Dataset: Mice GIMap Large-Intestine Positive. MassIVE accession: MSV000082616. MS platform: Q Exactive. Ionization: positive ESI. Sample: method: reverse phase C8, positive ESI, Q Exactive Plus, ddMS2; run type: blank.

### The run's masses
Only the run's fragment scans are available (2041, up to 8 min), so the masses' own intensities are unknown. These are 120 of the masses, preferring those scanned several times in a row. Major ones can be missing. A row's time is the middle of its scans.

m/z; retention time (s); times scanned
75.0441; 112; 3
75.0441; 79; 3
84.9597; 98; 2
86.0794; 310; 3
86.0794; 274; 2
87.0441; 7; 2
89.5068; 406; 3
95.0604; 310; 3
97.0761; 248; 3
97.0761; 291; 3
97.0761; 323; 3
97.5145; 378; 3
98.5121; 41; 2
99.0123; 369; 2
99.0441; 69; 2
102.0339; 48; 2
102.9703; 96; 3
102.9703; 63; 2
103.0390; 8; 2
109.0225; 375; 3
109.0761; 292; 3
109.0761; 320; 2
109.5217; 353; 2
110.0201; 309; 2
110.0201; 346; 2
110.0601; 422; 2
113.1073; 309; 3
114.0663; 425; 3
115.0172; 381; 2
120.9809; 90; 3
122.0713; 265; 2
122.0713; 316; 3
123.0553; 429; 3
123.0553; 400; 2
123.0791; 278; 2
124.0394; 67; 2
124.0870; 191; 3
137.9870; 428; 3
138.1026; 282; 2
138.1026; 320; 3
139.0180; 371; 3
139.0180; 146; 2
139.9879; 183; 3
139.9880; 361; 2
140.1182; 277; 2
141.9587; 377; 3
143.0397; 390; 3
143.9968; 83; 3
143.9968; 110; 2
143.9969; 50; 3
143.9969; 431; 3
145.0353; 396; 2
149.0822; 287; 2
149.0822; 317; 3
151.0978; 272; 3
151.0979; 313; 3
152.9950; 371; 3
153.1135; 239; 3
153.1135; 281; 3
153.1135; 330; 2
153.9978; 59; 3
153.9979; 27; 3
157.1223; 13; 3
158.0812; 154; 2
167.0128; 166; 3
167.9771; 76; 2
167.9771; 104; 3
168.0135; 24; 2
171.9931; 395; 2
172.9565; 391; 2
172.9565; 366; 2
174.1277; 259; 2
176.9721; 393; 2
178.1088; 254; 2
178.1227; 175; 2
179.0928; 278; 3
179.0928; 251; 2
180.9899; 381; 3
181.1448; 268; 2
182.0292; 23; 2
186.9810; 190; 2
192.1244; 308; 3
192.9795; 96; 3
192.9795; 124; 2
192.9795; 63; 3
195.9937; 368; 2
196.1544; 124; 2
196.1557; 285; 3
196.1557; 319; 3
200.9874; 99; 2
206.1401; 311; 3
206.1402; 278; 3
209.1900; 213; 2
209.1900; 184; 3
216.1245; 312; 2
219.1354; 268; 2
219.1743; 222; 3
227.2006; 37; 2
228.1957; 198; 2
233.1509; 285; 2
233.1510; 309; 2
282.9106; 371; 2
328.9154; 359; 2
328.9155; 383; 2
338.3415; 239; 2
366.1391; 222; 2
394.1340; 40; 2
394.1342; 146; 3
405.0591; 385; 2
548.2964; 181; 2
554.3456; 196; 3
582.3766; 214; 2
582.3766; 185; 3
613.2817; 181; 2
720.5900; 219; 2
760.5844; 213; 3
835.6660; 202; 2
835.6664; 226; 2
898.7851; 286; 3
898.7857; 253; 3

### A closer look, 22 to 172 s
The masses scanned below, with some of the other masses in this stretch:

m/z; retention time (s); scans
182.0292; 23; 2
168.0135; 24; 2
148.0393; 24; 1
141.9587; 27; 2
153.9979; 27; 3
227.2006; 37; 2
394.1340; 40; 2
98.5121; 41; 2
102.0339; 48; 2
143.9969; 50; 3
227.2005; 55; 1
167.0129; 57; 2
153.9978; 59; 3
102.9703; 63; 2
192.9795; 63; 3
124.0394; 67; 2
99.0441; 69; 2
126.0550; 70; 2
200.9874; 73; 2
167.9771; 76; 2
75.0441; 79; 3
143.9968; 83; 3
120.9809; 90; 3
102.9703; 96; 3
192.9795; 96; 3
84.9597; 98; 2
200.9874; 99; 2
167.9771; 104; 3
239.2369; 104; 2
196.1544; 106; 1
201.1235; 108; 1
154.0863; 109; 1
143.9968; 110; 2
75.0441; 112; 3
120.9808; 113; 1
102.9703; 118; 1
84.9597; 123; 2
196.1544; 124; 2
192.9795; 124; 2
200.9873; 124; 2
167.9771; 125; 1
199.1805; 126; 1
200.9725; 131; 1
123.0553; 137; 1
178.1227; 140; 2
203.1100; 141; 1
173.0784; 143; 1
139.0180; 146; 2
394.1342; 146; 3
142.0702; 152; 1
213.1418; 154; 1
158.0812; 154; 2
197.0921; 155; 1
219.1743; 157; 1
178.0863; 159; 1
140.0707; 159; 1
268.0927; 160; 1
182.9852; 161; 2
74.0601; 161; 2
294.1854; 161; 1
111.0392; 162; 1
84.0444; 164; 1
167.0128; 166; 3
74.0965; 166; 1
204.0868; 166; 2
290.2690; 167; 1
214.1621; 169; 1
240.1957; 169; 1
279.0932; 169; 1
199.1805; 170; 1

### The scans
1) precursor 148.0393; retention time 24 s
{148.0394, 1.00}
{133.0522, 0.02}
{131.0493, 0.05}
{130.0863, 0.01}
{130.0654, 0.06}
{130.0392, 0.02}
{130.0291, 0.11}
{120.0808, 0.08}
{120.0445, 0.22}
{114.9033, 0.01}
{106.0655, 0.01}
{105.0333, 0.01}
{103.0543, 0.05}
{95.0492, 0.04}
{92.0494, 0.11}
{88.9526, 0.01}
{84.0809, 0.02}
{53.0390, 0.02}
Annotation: Likely formula C8H5NO2 ([M+H]+, ion C8H6NO2+). Confidence 0.98. Class: Indoles and derivatives.
Candidates for C8H5NO2 [M+H]+, with the chance of each: 0.35 Isatin, O=C1C(O)=Nc2ccccc21 | 0.08 Phthalimide, O=C1N=C(O)c2ccccc21 | 0.57 none of these
Peak assignments: 92.0494 = C6H6N+ (C2O2 lost) | 105.0333 = C7H5O+ (HNCO lost) | 120.0445 = C7H6NO+ (CO lost) | 148.0394 = C8H6NO2+ precursor

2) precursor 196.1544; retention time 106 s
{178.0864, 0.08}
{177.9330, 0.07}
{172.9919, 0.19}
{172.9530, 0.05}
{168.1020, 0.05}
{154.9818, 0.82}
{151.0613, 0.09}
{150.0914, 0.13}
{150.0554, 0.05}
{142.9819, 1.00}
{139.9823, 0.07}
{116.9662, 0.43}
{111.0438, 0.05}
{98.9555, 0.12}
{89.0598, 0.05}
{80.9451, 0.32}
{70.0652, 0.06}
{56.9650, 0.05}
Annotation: Tentative composition C8H22NO4+. The call may need more than this one scan. Some main peaks are unassigned, so the spectrum may be mixed.

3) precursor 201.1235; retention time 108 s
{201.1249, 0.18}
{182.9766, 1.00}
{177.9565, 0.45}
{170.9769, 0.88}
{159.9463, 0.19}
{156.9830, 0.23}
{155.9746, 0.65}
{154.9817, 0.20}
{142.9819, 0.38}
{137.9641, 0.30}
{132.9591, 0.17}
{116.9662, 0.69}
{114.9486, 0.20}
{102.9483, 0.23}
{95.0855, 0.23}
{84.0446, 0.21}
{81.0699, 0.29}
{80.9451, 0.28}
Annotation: Tentative composition C9H17N2O3+. This ion alone may not settle the call. Some main peaks are unassigned, so the spectrum may be mixed.

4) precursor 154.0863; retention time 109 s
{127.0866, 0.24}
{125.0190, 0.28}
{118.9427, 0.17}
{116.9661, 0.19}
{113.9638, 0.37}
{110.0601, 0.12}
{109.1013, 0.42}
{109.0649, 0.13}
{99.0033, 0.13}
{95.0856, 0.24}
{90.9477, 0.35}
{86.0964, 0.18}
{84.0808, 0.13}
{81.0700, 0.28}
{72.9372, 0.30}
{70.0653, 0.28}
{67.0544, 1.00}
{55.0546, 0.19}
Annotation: Ion formula C8H12NO2+; adduct and structure open. Confidence 0.99.
Peak assignments: 55.0546 = C4H7+ (C4H5NO2 lost) | 67.0544 = C5H7+ (C3H5NO2 lost) | 70.0653 = C4H8N+ (C4H4O2 lost) | 81.0700 = C6H9+ (C2H3NO2 lost) | 84.0808 = C5H10N+ (C3H2O2 lost) | 95.0856 = C7H11+ (CHNO2 lost) | 109.0649 = C7H9O+ (CH3NO lost) | 110.0601 = C6H8NO+ (C2H4O lost)

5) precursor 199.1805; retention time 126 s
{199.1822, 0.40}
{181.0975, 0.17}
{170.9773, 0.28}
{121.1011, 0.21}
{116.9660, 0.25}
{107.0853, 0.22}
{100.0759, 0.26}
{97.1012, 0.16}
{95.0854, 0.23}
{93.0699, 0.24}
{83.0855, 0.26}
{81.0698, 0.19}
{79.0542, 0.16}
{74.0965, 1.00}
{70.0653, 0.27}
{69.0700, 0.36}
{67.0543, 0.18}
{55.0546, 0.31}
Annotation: Likely formula C11H22N2O ([M+H]+, ion C11H23N2O+). Confidence 0.91.
Candidates for C11H22N2O [M+H]+, with the chance of each: 0.13 3-cyclohexyl-1,1-diethylurea, CCN(CC)C(=O)NC1CCCCC1 | 0.03 3-(cyclopentylmethyl)-1,1-diethylurea, CCN(CC)C(=O)NCC1CCCC1 | 0.84 none of these
Peak assignments: 55.0546 = C4H7+ | 67.0543 = C5H7+ | 69.0700 = C5H9+ | 70.0653 = C4H8N+ | 74.0965 = C4H12N+ | 79.0542 = C6H7+ | 81.0698 = C6H9+ | 83.0855 = C6H11+ | 93.0699 = C7H9+ | 95.0854 = C7H11+ | 97.1012 = C7H13+ | 100.0759 = C5H10NO+ (C6H13N lost) | 107.0853 = C8H11+ | 121.1011 = C9H13+ | 199.1822 = C11H23N2O+ precursor

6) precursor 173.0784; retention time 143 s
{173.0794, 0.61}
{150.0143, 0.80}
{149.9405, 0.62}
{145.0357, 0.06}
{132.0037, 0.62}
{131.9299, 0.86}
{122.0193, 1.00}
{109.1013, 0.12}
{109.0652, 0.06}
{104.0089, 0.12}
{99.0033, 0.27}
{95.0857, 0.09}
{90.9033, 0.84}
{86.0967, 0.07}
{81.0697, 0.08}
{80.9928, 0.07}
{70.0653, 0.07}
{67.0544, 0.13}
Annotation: Tentative composition C6H14NaO4+. The call may need more than this one scan. Some main peaks are unassigned, so the spectrum may be mixed.

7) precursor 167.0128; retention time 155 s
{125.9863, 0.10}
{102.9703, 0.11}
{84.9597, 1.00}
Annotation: Likely inorganic or metal-containing ion. This scan alone may not settle the call. Confidence 0.78.

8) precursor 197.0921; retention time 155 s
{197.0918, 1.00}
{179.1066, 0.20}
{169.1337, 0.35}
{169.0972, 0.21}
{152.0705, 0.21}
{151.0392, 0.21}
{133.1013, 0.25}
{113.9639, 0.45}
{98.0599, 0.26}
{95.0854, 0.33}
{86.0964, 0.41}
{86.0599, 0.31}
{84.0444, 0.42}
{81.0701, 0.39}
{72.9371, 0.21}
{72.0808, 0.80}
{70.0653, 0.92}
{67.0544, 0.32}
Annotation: Ion formula C9H13N2O3+; adduct and structure open. Confidence 0.99.
Peak assignments: 67.0544 = C5H7+ | 70.0653 = C4H8N+ | 72.0808 = C4H10N+ | 81.0701 = C6H9+ | 84.0444 = C4H6NO+ | 86.0599 = C4H8NO+ | 95.0854 = C7H11+ | 98.0599 = C5H8NO+ (C4H5NO2 lost) | 151.0392 = C8H7O3+ (CH6N2 lost) | 152.0705 = C8H10NO2+ (CH3NO lost) | 169.0972 = C8H13N2O2+ (CO lost) | 197.0918 = C9H13N2O3+ precursor

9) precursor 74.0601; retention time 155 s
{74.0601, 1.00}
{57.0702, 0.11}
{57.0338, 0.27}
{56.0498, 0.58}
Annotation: Tentatively Aminoacetone, CC(=O)CN (C3H7NO, [M+H]+). Confidence 0.52.
Candidates for C3H7NO [M+H]+, with the chance of each: 0.52 Aminoacetone, CC(=O)CN | 0.48 none of these
Peak assignments: 56.0498 = C3H6N+ (H2O lost) | 57.0338 = C3H5O+ (NH3 lost) | 74.0601 = C3H8NO+ precursor

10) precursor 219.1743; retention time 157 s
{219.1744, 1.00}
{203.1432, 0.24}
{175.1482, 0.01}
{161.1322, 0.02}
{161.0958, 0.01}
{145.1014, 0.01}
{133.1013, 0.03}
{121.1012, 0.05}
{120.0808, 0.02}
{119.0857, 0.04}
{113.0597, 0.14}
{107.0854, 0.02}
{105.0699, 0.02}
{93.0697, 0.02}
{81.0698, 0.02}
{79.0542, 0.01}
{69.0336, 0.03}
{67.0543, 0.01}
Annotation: Tentatively 3,5-Di-tert-butyl-4-hydroxybenzyl alcohol, CC(C)(C)c1cc(CO)cc(C(C)(C)C)c1O (C15H24O2, [M+H-H2O]+). Confidence 0.57.
Candidates, with the chance of each: 0.57 3,5-Di-tert-butyl-4-hydroxybenzyl alcohol, CC(C)(C)c1cc(CO)cc(C(C)(C)C)c1O as [M+H-H2O]+ | 0.07 3,5-Di-tert-butylbenzaldehyde, CC(C)(C)c1cc(C=O)cc(C(C)(C)C)c1 as [M+H]+ | 0.36 none of these
Peak assignments: 67.0543 = C5H7+ | 69.0336 = C4H5O+ | 79.0542 = C6H7+ | 81.0698 = C6H9+ | 93.0697 = C7H9+ | 105.0699 = C8H9+ | 107.0854 = C8H11+ | 119.0857 = C9H11+ | 121.1012 = C9H13+ (C6H10O lost) | 133.1013 = C10H13+ (C5H10O lost) | 145.1014 = C11H13+ (C4H10O lost) | 161.0958 = C11H13O+ (C4H10 lost) | 161.1322 = C12H17+ (C3H6O lost) | 175.1482 = C13H19+ (C2H4O lost) | 203.1432 = C14H19O+ (CH4 lost) | 219.1744 = C15H23O+ precursor

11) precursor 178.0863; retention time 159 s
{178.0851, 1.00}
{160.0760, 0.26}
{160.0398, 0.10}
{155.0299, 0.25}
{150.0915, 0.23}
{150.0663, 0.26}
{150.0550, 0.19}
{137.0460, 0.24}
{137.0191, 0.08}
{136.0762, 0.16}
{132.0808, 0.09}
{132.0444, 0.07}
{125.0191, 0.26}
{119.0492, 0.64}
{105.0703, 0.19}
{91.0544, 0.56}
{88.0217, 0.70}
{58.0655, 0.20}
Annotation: Likely formula C10H11NO2 ([M+H]+, ion C10H12NO2+). Confidence 0.81.
Candidates, with the chance of each: 0.13 N-Acetyldopamine, CC(=O)NCCc1ccc(O)c(O)c1 as [M+H-H2O]+ | 0.04 N-[(E)-2-(2-hydroxyphenyl)ethenyl]acetamide, CC(=O)NC=Cc1ccccc1O as [M+H]+ | 0.03 1-(3a,7a-dihydro-1-benzofuran-5-yl)-2-aminoethanone, NCC(=O)C1=CC2C=COC2C=C1 as [M+H]+ | 0.80 none of these
Peak assignments: 58.0655 = C3H8N+ | 91.0544 = C7H7+ (C3H5NO2 lost) | 105.0703 = C8H9+ (C2H3NO2 lost) | 119.0492 = C8H7O+ (C2H5NO lost) | 132.0444 = C8H6NO+ (C2H6O lost) | 132.0808 = C9H10N+ (CH2O2 lost) | 136.0762 = C8H10NO+ (C2H2O lost) | 150.0550 = C8H8NO2+ (C2H4 lost) | 150.0915 = C9H12NO+ (CO lost) | 160.0760 = C10H10NO+ (H2O lost) | 178.0851 = C10H12NO2+ precursor

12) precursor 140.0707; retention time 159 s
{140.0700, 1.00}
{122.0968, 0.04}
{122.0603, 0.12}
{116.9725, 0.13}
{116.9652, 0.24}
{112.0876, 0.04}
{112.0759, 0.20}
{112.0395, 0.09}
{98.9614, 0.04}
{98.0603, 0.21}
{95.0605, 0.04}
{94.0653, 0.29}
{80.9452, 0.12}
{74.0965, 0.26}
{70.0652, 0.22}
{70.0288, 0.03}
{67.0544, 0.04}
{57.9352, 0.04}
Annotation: Ion formula C7H10NO2+; adduct and structure open. Confidence 1.00.
Peak assignments: 67.0544 = C5H7+ (C2H3NO2 lost) | 70.0288 = C3H4NO+ (C4H6O lost) | 70.0652 = C4H8N+ (C3H2O2 lost) | 94.0653 = C6H8N+ (CH2O2 lost) | 98.0603 = C5H8NO+ (C2H2O lost) | 112.0395 = C5H6NO2+ (C2H4 lost) | 112.0759 = C6H10NO+ (CO lost) | 122.0603 = C7H8NO+ (H2O lost) | 140.0700 = C7H10NO2+ precursor

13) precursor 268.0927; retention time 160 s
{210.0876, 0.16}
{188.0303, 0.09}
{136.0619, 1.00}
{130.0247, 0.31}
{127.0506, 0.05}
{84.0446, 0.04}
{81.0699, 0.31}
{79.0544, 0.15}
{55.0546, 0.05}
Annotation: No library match. Formula: undetermined. By mass alone: 136.0619 C5H6N5+, 81.0699 C6H9+, 79.0544 C6H7+, 55.0546 C4H7+.

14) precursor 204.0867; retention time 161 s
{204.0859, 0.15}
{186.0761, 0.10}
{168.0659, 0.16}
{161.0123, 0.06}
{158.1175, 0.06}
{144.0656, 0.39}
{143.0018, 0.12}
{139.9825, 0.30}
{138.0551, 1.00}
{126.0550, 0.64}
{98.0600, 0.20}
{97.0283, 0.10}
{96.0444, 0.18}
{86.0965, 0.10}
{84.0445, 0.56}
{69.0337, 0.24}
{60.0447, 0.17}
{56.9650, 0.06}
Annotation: [M+H-H2O]+ of C8H15NO6; probably N-acetylglucosamine, CC(=O)NC1C(O)OC(CO)C(O)C1O or a near isomer. Confidence 0.75. Class: Organooxygen compounds.
Candidates for C8H15NO6 [M+H-H2O]+, with the chance of each: 0.32 N-acetylglucosamine, CC(=O)NC1C(O)OC(CO)C(O)C1O | 0.05 N-Acetyl-D-Mannosamine, CC(=O)NC(C=O)C(O)C(O)C(O)CO | 0.63 none of these
Peak assignments: 60.0447 = C2H6NO+ | 69.0337 = C4H5O+ | 84.0445 = C4H6NO+ | 86.0965 = C5H12N+ | 96.0444 = C5H6NO+ | 97.0283 = C5H5O2+ | 98.0600 = C5H8NO+ | 126.0550 = C6H8NO2+ (C2H6O3 lost) | 138.0551 = C7H8NO2+ | 144.0656 = C6H10NO3+ (C2H4O2 lost) | 168.0659 = C8H10NO3+ (2 H2O lost) | 186.0761 = C8H12NO4+ (H2O lost) | 204.0859 = C8H14NO5+ precursor

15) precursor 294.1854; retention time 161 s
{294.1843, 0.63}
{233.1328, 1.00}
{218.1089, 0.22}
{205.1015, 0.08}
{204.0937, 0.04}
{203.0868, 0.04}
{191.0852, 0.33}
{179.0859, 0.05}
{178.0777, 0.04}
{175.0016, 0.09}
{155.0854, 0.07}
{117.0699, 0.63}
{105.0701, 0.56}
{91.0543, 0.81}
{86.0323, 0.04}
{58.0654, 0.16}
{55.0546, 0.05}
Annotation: [M+H]+ of C20H23NO, probably Amitriptylinoxide, C[N+](C)([O-])CCC=C1c2ccccc2CCc2ccccc21. Confidence 0.81. Class: Dibenzocycloheptenes.
Candidates for C20H23NO [M+H]+, with the chance of each: 0.81 Amitriptylinoxide, C[N+](C)([O-])CCC=C1c2ccccc2CCc2ccccc21 | 0.19 none of these
Peak assignments: 55.0546 = C4H7+ | 58.0654 = C3H8N+ dimethyliminium | 91.0543 = C7H7+ benzyl/tropylium | 105.0701 = C8H9+ | 117.0699 = C9H9+ | 155.0854 = C12H11+ | 179.0859 = C14H11+ | 191.0852 = C15H11+ | 205.1015 = C16H13+ (piece *C=C1c2ccccc2CCc2ccccc21) | 218.1089 = C17H14+• | 233.1328 = C18H17+ (piece *CCC=C1c2ccccc2CCc2ccccc21) | 294.1843 = C20H24NO+ precursor

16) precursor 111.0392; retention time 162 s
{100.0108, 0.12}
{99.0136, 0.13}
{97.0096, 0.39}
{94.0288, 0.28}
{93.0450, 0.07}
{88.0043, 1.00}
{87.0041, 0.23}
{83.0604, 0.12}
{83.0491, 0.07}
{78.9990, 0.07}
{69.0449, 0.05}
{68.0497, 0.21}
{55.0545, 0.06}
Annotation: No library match. Formula: undetermined.

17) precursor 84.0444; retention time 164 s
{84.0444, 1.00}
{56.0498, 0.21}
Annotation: Likely formula C4H5NO ([M+H]+, ion C4H6NO+). Confidence 0.80.
Peak assignments: 56.0498 = C3H6N+ (CO lost) | 84.0444 = C4H6NO+ precursor

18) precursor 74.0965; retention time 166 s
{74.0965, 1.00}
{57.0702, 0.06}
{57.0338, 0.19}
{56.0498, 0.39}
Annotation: Tentative composition C4H12N+.

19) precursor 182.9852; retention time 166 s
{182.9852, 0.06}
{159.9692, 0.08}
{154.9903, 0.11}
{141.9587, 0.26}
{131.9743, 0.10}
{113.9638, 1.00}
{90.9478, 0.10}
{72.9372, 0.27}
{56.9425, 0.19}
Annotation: Likely inorganic or metal-containing ion. Confidence 0.80.

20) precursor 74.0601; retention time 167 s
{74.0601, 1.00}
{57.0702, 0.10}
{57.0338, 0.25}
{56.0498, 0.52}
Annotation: Ion formula C3H8NO+; adduct and structure open. May be an in-source fragment. Confidence 1.00.
Peak assignments: 56.0498 = C3H6N+ (H2O lost) | 57.0338 = C3H5O+ (NH3 lost) | 74.0601 = C3H8NO+ precursor

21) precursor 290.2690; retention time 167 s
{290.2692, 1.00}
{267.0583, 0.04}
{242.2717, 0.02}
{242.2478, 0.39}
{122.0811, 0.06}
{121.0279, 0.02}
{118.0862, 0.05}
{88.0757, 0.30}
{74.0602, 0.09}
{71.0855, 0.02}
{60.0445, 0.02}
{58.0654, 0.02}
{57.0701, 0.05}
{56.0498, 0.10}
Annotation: Likely formula C16H35NO3 ([M+H]+, ion C16H36NO3+). Confidence 0.87. Class: Organonitrogen compounds.
Candidates for C16H35NO3 [M+H]+, with the chance of each: 0.49 N,N-bis(2-hydroxyethyl)dodecan-1-amine oxide, CCCCCCCCCCCC[N+]([O-])(CCO)CCO | 0.51 none of these
Peak assignments: 56.0498 = C3H6N+ | 57.0701 = C4H9+ | 58.0654 = C3H8N+ | 60.0445 = C2H6NO+ | 71.0855 = C5H11+ | 74.0602 = C3H8NO+ | 88.0757 = C4H10NO+ | 118.0862 = C5H12NO2+ | 122.0811 = C4H12NO3+ | 242.2478 = C15H32NO+ (CH4O2 lost) | 290.2692 = C16H36NO3+ precursor

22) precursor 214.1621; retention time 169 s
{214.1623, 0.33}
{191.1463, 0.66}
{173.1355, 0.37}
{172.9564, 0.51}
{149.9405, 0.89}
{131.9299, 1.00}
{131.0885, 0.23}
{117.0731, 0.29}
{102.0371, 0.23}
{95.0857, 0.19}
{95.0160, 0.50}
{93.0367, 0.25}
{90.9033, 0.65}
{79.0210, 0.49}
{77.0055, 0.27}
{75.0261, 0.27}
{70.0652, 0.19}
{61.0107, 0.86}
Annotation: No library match. Formula: undetermined. By mass alone: 95.0857 C7H11+, 70.0652 C4H8N+.

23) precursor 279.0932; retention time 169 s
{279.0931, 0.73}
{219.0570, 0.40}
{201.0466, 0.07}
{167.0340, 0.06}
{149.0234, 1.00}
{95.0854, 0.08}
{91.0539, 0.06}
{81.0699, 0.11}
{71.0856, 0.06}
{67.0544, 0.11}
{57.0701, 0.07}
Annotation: Tentative composition C18H16OP+. Some main peaks are unassigned, so the spectrum may be mixed.

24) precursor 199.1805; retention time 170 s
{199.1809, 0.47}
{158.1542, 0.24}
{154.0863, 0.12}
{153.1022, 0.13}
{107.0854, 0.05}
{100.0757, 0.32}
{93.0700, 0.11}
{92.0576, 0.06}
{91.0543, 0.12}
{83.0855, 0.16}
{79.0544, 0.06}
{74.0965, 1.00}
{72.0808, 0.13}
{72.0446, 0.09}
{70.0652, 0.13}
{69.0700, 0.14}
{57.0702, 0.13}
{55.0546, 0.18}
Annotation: Likely formula C11H22N2O ([M+H]+, ion C11H23N2O+). Confidence 0.76.
Peak assignments: 55.0546 = C4H7+ | 57.0702 = C4H9+ | 69.0700 = C5H9+ | 70.0652 = C4H8N+ | 72.0446 = C3H6NO+ | 72.0808 = C4H10N+ | 74.0965 = C4H12N+ | 79.0544 = C6H7+ | 83.0855 = C6H11+ | 91.0543 = C7H7+ | 93.0700 = C7H9+ | 100.0757 = C5H10NO+ (C6H13N lost) | 107.0854 = C8H11+ | 158.1542 = C9H20NO+ (C2H3N lost) | 199.1809 = C11H23N2O+ precursor

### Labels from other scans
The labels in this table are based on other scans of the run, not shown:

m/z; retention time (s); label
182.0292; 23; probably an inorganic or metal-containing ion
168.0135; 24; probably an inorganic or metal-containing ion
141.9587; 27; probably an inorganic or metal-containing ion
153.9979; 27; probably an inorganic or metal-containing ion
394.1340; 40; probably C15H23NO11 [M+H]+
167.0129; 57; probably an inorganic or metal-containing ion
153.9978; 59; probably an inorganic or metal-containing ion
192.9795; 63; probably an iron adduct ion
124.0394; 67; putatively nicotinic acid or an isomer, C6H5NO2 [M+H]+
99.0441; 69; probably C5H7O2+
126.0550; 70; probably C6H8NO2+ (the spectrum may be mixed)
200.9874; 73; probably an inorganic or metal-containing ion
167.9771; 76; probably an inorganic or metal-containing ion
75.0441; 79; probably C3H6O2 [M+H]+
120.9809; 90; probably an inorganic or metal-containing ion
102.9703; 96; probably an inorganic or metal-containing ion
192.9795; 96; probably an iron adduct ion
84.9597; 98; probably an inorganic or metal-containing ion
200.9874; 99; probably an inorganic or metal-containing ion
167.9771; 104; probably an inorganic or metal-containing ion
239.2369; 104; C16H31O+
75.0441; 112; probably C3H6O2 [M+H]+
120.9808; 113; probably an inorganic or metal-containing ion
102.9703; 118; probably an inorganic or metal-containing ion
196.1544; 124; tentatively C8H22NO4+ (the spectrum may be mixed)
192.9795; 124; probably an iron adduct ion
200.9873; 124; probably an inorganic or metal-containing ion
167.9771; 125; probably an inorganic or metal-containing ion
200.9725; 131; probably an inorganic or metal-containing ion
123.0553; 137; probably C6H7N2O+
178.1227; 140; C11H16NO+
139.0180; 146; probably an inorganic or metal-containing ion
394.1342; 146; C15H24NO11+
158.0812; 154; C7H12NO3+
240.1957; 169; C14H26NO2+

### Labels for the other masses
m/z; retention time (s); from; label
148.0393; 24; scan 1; probably C8H5NO2 [M+H]+
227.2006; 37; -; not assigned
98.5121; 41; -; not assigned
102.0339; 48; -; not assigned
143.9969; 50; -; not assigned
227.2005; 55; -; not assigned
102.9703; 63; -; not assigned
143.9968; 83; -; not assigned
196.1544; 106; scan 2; tentatively C8H22NO4+ (the spectrum may be mixed)
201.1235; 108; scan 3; tentatively C9H17N2O3+ (the spectrum may be mixed)
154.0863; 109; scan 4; C8H12NO2+
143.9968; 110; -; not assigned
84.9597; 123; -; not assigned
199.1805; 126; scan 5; probably C11H22N2O [M+H]+
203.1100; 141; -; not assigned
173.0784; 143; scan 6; tentatively C6H14NaO4+ (the spectrum may be mixed)
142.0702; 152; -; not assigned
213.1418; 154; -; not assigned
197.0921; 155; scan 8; C9H13N2O3+
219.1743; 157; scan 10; tentatively 3,5-Di-tert-butyl-4-hydroxybenzyl alcohol, C15H24O2 [M+H-H2O]+, usually a lab contaminant
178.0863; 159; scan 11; probably C10H11NO2 [M+H]+
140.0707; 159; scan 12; C7H10NO2+
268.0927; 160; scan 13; not assigned
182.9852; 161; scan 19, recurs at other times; probably an inorganic or metal-containing ion (perhaps background, or a peak's tail)
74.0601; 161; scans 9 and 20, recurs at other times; tentatively Aminoacetone, C3H7NO [M+H]+ (perhaps background, or a peak's tail)
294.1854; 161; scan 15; likely Amitriptylinoxide, C20H23NO [M+H]+
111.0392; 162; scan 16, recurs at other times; not assigned (perhaps background, or a peak's tail)
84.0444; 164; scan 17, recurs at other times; probably C4H5NO [M+H]+ (perhaps background, or a peak's tail)
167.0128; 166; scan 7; probably an inorganic or metal-containing ion
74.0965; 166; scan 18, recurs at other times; tentatively C4H12N+ (perhaps background, or a peak's tail)
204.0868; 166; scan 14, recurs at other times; likely N-acetylglucosamine or an isomer, C8H15NO6 [M+H-H2O]+ (perhaps background, or a peak's tail)
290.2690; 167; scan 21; probably C16H35NO3 [M+H]+
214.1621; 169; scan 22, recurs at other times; not assigned (perhaps background, or a peak's tail)
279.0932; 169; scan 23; tentatively C18H16OP+ (the spectrum may be mixed)
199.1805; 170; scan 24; probably C11H22N2O [M+H]+